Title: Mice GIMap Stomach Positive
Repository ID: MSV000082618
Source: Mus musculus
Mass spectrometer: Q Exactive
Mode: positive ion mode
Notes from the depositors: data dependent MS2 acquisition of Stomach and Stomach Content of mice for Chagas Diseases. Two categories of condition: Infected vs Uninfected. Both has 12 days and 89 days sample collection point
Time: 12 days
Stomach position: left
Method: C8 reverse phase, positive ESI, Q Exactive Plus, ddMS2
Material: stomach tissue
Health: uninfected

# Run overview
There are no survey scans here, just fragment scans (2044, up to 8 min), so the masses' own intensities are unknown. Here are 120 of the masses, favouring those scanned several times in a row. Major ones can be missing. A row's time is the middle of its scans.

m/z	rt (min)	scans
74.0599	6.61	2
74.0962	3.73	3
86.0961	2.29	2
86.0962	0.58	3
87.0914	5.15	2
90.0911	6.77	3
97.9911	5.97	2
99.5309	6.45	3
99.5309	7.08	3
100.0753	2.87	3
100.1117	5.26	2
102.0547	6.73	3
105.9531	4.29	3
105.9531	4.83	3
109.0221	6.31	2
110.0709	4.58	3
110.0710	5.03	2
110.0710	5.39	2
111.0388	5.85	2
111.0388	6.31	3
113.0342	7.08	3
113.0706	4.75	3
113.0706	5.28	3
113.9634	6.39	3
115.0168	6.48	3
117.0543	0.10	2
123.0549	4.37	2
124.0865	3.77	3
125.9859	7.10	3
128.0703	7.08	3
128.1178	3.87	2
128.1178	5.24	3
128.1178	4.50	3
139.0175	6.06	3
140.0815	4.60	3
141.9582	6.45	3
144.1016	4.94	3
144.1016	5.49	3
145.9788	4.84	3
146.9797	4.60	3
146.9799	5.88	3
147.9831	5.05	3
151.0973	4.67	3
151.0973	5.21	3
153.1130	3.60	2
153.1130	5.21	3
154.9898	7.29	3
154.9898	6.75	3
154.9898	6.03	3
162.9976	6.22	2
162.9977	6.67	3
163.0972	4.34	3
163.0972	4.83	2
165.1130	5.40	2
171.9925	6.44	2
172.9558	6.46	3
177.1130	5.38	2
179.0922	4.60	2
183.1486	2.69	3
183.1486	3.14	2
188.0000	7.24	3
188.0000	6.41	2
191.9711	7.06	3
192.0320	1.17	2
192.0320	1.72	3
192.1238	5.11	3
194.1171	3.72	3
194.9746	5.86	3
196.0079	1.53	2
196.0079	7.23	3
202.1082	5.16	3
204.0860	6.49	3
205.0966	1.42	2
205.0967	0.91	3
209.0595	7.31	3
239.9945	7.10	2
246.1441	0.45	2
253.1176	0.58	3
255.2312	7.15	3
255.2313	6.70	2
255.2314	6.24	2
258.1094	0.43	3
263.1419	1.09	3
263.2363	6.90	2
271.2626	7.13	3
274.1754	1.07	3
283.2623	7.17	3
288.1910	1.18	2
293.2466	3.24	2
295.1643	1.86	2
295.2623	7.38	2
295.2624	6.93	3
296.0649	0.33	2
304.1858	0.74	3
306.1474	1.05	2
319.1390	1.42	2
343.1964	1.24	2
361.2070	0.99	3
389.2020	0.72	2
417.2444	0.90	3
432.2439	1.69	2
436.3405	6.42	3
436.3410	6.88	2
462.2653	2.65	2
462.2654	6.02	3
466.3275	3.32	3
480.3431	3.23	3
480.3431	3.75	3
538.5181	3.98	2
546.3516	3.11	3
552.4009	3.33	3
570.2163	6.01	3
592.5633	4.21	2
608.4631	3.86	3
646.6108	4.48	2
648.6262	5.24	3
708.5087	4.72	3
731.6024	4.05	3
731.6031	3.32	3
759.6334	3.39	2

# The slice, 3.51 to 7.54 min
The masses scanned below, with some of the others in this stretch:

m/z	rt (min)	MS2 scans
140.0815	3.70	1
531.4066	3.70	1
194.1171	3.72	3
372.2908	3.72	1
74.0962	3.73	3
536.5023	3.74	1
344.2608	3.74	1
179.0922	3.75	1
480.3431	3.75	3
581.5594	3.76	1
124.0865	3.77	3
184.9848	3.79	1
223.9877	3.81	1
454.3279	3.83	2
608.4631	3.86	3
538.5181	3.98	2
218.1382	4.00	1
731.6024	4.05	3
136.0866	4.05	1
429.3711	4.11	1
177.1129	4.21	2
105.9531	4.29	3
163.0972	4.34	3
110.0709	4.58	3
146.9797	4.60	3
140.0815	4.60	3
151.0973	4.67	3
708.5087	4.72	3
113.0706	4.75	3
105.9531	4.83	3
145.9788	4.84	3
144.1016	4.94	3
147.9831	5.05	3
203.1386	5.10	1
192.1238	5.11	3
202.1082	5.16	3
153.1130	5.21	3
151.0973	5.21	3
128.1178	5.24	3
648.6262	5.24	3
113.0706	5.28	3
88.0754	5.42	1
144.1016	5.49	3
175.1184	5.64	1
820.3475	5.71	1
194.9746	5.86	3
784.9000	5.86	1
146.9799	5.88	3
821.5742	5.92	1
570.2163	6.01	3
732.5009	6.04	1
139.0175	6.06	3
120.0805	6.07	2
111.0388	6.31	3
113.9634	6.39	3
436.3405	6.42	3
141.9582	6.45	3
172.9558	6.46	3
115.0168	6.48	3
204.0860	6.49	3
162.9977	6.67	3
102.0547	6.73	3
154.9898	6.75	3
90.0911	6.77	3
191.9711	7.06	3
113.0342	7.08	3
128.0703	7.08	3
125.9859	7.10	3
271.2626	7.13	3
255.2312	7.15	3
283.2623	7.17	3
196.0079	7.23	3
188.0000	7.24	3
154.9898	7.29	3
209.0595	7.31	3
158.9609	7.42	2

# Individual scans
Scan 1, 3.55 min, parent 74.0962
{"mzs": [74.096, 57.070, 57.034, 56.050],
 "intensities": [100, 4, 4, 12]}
Ion formula probably C4H12N+.

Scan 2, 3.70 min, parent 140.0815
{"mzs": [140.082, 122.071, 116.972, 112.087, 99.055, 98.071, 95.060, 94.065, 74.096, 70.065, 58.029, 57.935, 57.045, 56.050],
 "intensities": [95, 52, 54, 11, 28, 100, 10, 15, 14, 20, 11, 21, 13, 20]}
C6H10N3O+; most likely C6H9N3O as [M+H]+. No structure assigned.
Peaks: 56.050 C3H6N+ loss of C3H4N2O; 57.045 C2H5N2+ loss of C4H5NO; 58.029 C2H4NO+ loss of C4H6N2; 70.065 C4H8N+ loss of C2H2N2O; 95.060 C5H7N2+ loss of CH3NO; 98.071 C4H8N3+ loss of C2H2O; 99.055 C4H7N2O+ loss of C2H3N; 112.087 C5H10N3+ loss of CO; 122.071 C6H8N3+ loss of H2O; 140.082 precursor

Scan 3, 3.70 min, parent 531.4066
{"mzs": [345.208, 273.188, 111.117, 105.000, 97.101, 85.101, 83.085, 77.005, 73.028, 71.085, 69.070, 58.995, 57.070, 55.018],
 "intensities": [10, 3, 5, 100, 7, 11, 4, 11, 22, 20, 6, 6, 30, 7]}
Likely CCCCCCCCCCCCOC(=O)CCSCCC(=O)OCCCCCCC(O)CCCCC or a close isomer (C30H58O5S, [M+H]+). Likely class: Carboxylic acids and derivatives.
Peaks: 55.018 C3H3O+; 57.070 C4H9+; 58.995 C2H3S+; 69.070 C5H9+; 71.085 C5H11+; 73.028 C3H5O2+; 77.005 C2H5OS+; 85.101 C6H13+; 97.101 C7H13+; 105.000 C3H5O2S+; 111.117 C8H15+; 345.208 C18H33O4S+ loss of C12H26O

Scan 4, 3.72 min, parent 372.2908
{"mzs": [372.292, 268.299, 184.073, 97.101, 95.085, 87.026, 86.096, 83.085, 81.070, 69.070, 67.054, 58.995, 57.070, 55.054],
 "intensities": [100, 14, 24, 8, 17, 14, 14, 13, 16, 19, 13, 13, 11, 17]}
By mass alone: 97.101 C7H13+, 95.085 C7H11+, 86.096 C5H12N+, 83.085 C6H11+, 81.070 C6H9+, 69.070 C5H9+, 67.054 C5H7+, 57.070 C4H9+, 55.054 C4H7+. Formula: undetermined. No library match.

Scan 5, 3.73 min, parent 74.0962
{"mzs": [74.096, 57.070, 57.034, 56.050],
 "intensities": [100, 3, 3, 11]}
Ion formula probably C4H12N+.

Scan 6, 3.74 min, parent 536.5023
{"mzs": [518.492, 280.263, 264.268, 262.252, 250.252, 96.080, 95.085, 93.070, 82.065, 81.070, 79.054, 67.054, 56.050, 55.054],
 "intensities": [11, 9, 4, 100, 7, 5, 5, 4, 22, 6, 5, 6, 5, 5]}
A weak lead: Cer 34:2;O2, C34H65NO3, [M+H]+.
Peaks: 55.054 C4H7+; 56.050 C3H6N+; 67.054 C5H7+; 79.054 C6H7+; 81.070 C6H9+; 82.065 C5H8N+; 93.070 C7H9+; 95.085 C7H11+; 96.080 C6H10N+; 250.252 C17H32N+; 262.252 C18H32N+; 280.263 C18H34NO+; 518.492 C34H64NO2+ loss of H2O

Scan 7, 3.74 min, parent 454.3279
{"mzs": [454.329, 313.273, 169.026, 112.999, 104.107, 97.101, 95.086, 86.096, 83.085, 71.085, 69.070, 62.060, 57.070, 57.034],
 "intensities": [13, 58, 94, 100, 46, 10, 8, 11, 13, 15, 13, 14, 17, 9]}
Likely the lipid LPE O-17:0 (C22H48NO6P, [M+H]+).
Peaks: 57.034 C3H5O+; 57.070 C4H9+; 62.060 C2H8NO+; 69.070 C5H9+; 71.085 C5H11+; 83.085 C6H11+; 86.096 C5H12N+; 95.086 C7H11+; 97.101 C7H13+; 104.107 C5H14NO+; 112.999 CH6O4P+; 169.026 C4H10O5P+; 313.273 C19H37O3+; 454.329 precursor

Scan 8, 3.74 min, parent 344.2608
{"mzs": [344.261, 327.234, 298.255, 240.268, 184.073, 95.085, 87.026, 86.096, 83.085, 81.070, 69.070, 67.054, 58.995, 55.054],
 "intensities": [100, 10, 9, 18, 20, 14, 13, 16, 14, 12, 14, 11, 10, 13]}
Neutral losses: NH3 to 327.234, CH2O2 to 298.255. By mass alone: 95.085 C7H11+, 86.096 C5H12N+, 83.085 C6H11+, 81.070 C6H9+, 69.070 C5H9+, 67.054 C5H7+, 55.054 C4H7+. Formula: undetermined. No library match.

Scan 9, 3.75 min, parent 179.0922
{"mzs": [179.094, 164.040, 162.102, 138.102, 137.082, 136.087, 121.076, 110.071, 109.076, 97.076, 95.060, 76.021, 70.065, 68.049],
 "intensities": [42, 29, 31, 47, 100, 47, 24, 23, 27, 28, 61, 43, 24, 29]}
Ion formula C8H11N4O+; adduct and structure open. This scan alone may not settle the call.
Possible structures for C8H10N4O [M+H]+ (probability): 5-methyl-3-[(5-methylpyrazol-1-yl)methyl]-1,2,4-oxadiazole, Cc1nc(Cn2nccc2C)no1: 17%; 5-methyl-3-[(4-methylpyrazol-1-yl)methyl]-1,2,4-oxadiazole, Cc1cnn(Cc2noc(C)n2)c1: 5%; 5-methyl-3-[(3-methylpyrazol-1-yl)methyl]-1,2,4-oxadiazole, Cc1ccn(Cc2noc(C)n2)n1: 4%; none of these: 74%
Peaks: 68.049 C4H6N+ loss of C4H5N3O; 70.065 C4H8N+ loss of C4H3N3O; 95.060 C5H7N2+ loss of C3H4N2O; 97.076 C5H9N2+ loss of C3H2N2O; 109.076 C6H9N2+ loss of C2H2N2O; 110.071 C5H8N3+ loss of C3H3NO; 121.076 C7H9N2+ loss of CH2N2O; 136.087 C7H10N3+ loss of HNCO; 137.082 C6H9N4+ loss of C2H2O; 179.094 precursor

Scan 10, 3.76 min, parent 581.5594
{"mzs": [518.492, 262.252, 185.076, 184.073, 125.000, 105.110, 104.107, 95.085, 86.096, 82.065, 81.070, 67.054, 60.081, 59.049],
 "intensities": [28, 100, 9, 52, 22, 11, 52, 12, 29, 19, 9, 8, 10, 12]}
By mass alone: 104.107 C5H14NO+, 95.085 C7H11+, 86.096 C5H12N+, 82.065 C5H8N+, 81.070 C6H9+, 67.054 C5H7+, 60.081 C3H10N+, 59.049 C3H7O+. Formula: undetermined. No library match.

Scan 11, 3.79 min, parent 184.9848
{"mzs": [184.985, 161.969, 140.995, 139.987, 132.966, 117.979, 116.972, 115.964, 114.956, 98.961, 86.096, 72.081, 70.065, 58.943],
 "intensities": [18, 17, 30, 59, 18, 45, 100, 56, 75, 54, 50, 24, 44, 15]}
Reads as inorganic or metal-containing ion.

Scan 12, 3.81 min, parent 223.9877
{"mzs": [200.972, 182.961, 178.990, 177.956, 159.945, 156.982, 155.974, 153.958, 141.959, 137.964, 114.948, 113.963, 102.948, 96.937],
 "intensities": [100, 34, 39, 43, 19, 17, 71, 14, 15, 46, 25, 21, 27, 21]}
Reads as inorganic or metal-containing ion.

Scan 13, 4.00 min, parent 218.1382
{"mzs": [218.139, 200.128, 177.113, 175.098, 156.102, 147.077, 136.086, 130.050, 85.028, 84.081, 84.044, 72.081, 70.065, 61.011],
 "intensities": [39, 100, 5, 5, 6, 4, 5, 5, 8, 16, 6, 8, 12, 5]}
Ion formula probably C10H20NO4+.
Peaks: 70.065 C4H8N+ loss of C6H12O4; 72.081 C4H10N+ loss of C6H10O4; 84.044 C4H6NO+ loss of C6H14O3; 84.081 C5H10N+ loss of C5H10O4; 85.028 C4H5O2+ loss of C6H15NO2; 130.050 C5H8NO3+ loss of C5H12O; 156.102 C8H14NO2+ loss of C2H6O2; 200.128 C10H18NO3+ loss of H2O; 218.139 precursor

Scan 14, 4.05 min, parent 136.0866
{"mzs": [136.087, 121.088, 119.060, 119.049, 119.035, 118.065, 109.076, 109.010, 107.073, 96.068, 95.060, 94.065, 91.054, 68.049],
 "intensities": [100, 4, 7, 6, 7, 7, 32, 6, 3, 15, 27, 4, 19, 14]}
Ion formula C7H10N3+; adduct and structure open.
Peaks: 68.049 C4H6N+ loss of C3H4N2; 94.065 C6H8N+ loss of CH2N2; 95.060 C5H7N2+ loss of C2H3N; 109.076 C6H9N2+ loss of HCN; 119.060 C7H7N2+ loss of NH3; 136.087 precursor

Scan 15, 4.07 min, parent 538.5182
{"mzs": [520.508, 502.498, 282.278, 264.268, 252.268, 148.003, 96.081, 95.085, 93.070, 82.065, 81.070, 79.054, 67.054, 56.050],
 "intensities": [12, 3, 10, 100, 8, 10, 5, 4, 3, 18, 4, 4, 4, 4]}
Lipid: Cer 18:1;O2/16:0 (C34H67NO3, [M+H]+). Double-bond positions are not determined.
Peaks: 67.054 C5H7+; 79.054 C6H7+; 82.065 C5H8N+; 96.081 C6H10N+; 252.268 C17H34N+; 264.268 C18H34N+; 282.278 C18H36NO+; 520.508 C34H66NO2+ loss of H2O

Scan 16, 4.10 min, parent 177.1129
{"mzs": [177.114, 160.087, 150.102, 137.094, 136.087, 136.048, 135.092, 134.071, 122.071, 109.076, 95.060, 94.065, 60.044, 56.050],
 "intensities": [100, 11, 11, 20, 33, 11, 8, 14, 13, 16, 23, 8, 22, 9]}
Ion formula C9H13N4+; adduct and structure open.
Peaks: 56.050 C3H6N+ loss of C6H7N3; 94.065 C6H8N+ loss of C3H5N3; 95.060 C5H7N2+ loss of C4H6N2; 109.076 C6H9N2+ loss of C3H4N2; 122.071 C6H8N3+ loss of C3H5N; 134.071 C7H8N3+ loss of C2H5N; 135.092 C8H11N2+ loss of CH2N2; 136.087 C7H10N3+ loss of C2H3N; 137.094 C7H11N3+•; 150.102 C8H12N3+ loss of HCN; 160.087 C9H10N3+ loss of NH3; 177.114 precursor

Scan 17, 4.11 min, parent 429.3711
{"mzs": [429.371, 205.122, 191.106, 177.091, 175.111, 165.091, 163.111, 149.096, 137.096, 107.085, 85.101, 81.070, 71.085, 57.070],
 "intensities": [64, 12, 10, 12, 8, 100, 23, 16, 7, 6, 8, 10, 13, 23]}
Ion formula C29H49O2+; adduct and structure open. Likely class: Prenol lipids.
Possible structures (probability): Cc1c(C)c2c(c(C)c1O)C=CC(C)(CCCC(C)CCCC(C)CCCC(C)C)O2 as [M+H]+: 12%; Tocopherylquinone, CC1=C(C)C(=O)C(CCC(C)(O)CCCC(C)CCCC(C)CCCC(C)C)=C(C)C1=O as [M+H-H2O]+: 9%; Cc1c(C)c2c(c(C)c1O)CCC(C)(CCCC(C)CCCC(C)CCCC(C)(C)O)O2 as [M+H-H2O]+: 4%; 13-hydroxy-alpha-tocopherol, Cc1c(C)c2c(c(C)c1O)CCC(C)(CCCC(C)CCCC(C)CCCC(C)CO)O2 as [M+H-H2O]+: 3%; none of these: 72%
Peaks: 57.070 C4H9+; 71.085 C5H11+; 81.070 C6H9+; 85.101 C6H13+; 107.085 C8H11+; 137.096 C9H13O+; 149.096 C10H13O+; 163.111 C11H15O+; 165.091 C10H13O2+; 175.111 C12H15O+; 177.091 C11H13O2+; 191.106 C12H15O2+; 205.122 C13H17O2+; 429.371 precursor

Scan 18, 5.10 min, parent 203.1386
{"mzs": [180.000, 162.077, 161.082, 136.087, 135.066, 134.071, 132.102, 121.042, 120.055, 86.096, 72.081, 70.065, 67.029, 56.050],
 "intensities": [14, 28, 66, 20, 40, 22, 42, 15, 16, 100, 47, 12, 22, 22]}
By mass alone: 132.102 C6H14NO2+, 86.096 C5H12N+, 72.081 C4H10N+, 70.065 C4H8N+, 56.050 C3H6N+. Formula: undetermined. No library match.

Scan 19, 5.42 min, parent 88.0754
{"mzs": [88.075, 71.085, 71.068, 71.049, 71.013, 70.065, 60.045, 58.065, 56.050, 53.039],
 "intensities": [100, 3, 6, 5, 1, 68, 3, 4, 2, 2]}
C4H10NO+; most likely C4H9NO as [M+H]+. No structure assigned. This scan alone may not settle the call.
Possible structures for C4H9NO [M+H]+ (probability): 2-(1-Aziridinyl)ethanol, OCCN1CC1: 8%; pyrrolidin-3-ol, OC1CCNC1: 4%; none of these: 88%
Peaks: 58.065 C3H8N+ loss of CH2O; 60.045 C2H6NO+ loss of C2H4; 70.065 C4H8N+ loss of H2O; 71.049 C4H7O+ loss of NH3; 88.075 precursor

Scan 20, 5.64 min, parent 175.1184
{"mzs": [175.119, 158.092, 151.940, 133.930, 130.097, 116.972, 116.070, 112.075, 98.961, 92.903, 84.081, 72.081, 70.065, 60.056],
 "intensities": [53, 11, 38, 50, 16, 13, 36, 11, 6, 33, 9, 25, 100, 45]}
[M+H]+ of C6H14N4O2; a weak lead is Arginine, NC(N)=NCCCC(N)C(=O)O or something close to it. Likely class: Carboxylic acids and derivatives.
Possible structures for C6H14N4O2 [M+H]+ (probability): Arginine, NC(N)=NCCCC(N)C(=O)O: 43%; none of these: 57%
Peaks: 70.065 C4H8N+ loss of C2H7N3O2; 72.081 C4H10N+ loss of C2H5N3O2; 84.081 C5H10N+ loss of CH5N3O2; 116.070 C5H10NO2+ loss of CH5N3; 130.097 C5H12N3O+ loss of CH3NO; 158.092 C6H12N3O2+ loss of NH3; 175.119 precursor

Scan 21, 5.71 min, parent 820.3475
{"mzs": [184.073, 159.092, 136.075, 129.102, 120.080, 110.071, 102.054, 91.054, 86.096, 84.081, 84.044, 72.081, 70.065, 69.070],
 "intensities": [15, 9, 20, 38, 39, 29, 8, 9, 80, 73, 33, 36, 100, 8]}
By mass alone: 159.092 C10H11N2+, 136.075 C8H10NO+, 129.102 C6H13N2O+, 120.080 C8H10N+, 110.071 C5H8N3+, 102.054 C4H8NO2+, 91.054 C7H7+, 86.096 C5H12N+, 84.081 C5H10N+, 84.044 C4H6NO+, 72.081 C4H10N+, 70.065 C4H8N+, 69.070 C5H9+. Formula: undetermined. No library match.

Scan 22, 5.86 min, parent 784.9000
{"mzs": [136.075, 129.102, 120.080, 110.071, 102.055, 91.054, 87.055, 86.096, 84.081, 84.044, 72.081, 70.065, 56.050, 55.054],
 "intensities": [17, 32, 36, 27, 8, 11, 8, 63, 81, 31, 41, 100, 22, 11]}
By mass alone: 136.075 C8H10NO+, 129.102 C6H13N2O+, 120.080 C8H10N+, 110.071 C5H8N3+, 102.055 C4H8NO2+, 91.054 C7H7+, 87.055 C3H7N2O+, 86.096 C5H12N+, 84.081 C5H10N+, 84.044 C4H6NO+, 72.081 C4H10N+, 70.065 C4H8N+, 56.050 C3H6N+, 55.054 C4H7+. Formula: undetermined. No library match.

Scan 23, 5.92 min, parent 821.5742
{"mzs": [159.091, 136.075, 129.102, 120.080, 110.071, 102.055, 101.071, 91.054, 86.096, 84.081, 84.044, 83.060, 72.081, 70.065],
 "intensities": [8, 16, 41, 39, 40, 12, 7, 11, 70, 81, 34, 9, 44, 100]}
By mass alone: 159.091 C10H11N2+, 136.075 C8H10NO+, 129.102 C6H13N2O+, 120.080 C8H10N+, 110.071 C5H8N3+, 102.055 C4H8NO2+, 101.071 C4H9N2O+, 91.054 C7H7+, 86.096 C5H12N+, 84.081 C5H10N+, 84.044 C4H6NO+, 83.060 C4H7N2+, 72.081 C4H10N+, 70.065 C4H8N+. Formula: undetermined. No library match.

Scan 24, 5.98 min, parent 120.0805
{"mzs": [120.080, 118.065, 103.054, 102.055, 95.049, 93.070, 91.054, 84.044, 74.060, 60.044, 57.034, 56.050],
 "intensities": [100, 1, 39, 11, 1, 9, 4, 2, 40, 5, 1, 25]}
Ion formula C8H10N+; adduct and structure open.
Peaks: 56.050 C3H6N+ loss of C5H4; 91.054 C7H7+ loss of CH3N; 93.070 C7H9+ loss of HCN; 103.054 C8H7+ loss of NH3; 120.080 precursor

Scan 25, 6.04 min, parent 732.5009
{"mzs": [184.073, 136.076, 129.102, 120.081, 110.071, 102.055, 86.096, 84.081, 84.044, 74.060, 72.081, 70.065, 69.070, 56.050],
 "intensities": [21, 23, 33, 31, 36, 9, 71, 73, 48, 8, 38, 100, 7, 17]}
Ion formula probably C38H66N7O7+.
Peaks: 56.050 C3H6N+; 69.070 C5H9+; 70.065 C4H8N+; 72.081 C4H10N+; 74.060 C3H8NO+; 84.044 C4H6NO+; 84.081 C5H10N+; 86.096 C5H12N+; 102.055 C4H8NO2+; 110.071 C5H8N3+; 120.081 C8H10N+; 129.102 C6H13N2O+; 136.076 C8H10NO+

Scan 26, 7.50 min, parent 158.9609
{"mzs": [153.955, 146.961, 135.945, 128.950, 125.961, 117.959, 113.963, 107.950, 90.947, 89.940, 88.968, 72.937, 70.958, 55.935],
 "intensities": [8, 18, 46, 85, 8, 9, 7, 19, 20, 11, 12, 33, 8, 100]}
Reads as inorganic or metal-containing ion.

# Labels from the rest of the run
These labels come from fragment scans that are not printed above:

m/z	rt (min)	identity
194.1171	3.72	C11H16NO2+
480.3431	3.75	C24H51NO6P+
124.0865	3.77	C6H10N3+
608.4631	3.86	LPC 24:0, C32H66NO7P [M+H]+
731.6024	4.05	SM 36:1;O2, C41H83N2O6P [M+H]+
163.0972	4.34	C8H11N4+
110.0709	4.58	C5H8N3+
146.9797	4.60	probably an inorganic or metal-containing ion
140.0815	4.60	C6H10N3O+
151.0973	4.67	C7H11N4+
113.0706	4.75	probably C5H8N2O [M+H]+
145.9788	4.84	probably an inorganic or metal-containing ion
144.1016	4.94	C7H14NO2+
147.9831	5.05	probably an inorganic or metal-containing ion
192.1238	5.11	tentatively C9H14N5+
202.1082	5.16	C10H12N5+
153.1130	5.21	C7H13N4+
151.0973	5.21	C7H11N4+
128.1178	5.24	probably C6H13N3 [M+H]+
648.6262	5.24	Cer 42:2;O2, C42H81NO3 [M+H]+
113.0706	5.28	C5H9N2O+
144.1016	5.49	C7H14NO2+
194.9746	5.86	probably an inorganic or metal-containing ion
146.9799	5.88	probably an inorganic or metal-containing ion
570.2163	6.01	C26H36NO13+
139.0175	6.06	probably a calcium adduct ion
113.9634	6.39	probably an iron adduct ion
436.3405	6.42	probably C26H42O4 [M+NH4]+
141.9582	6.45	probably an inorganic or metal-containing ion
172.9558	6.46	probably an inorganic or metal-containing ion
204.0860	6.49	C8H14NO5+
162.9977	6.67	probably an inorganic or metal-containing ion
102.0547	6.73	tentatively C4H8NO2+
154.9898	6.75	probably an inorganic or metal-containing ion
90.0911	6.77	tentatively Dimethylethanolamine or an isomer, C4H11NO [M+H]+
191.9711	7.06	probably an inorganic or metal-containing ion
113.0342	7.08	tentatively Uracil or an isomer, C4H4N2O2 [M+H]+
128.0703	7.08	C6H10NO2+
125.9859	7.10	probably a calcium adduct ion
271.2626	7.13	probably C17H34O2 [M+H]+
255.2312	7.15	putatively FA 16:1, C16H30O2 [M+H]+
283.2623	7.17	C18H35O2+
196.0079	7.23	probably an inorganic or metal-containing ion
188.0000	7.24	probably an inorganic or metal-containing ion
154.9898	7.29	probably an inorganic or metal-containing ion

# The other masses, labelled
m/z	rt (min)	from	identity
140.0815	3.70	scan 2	probably C6H9N3O [M+H]+
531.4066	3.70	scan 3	likely CCCCCCCCCCCCOC(=O)CCSCCC(=O)OCCCCCCC(O)CCCCC or an isomer, C30H58O5S [M+H]+, usually a lab contaminant
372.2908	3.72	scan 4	unassigned
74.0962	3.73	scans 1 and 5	tentatively C4H12N+
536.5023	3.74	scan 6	tentatively Cer 34:2;O2, C34H65NO3 [M+H]+
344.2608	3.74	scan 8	unassigned
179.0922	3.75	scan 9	probably C8H11N4O+
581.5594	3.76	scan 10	unassigned
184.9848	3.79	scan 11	probably an inorganic or metal-containing ion
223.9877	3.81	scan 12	probably an inorganic or metal-containing ion
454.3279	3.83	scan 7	likely LPE O-17:0, C22H48NO6P [M+H]+
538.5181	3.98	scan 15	Cer 18:1;O2/16:0, C34H67NO3 [M+H]+
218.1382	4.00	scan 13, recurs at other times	tentatively C10H20NO4+ (perhaps background, or a peak's tail)
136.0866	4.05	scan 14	C7H10N3+
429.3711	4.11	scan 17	C29H49O2+
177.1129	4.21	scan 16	C9H13N4+
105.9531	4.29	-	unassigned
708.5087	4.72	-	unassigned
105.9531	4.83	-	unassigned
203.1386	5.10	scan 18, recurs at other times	unassigned (perhaps background, or a peak's tail)
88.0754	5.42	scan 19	probably C4H9NO [M+H]+
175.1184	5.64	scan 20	tentatively Arginine or an isomer, C6H14N4O2 [M+H]+
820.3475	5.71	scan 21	unassigned
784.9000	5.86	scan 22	unassigned
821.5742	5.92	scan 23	unassigned
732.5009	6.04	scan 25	tentatively C38H66N7O7+
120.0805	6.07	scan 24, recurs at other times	C8H10N+ (perhaps background, or a peak's tail)
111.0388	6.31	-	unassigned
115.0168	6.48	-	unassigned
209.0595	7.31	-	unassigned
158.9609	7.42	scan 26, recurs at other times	probably an inorganic or metal-containing ion (perhaps background, or a peak's tail)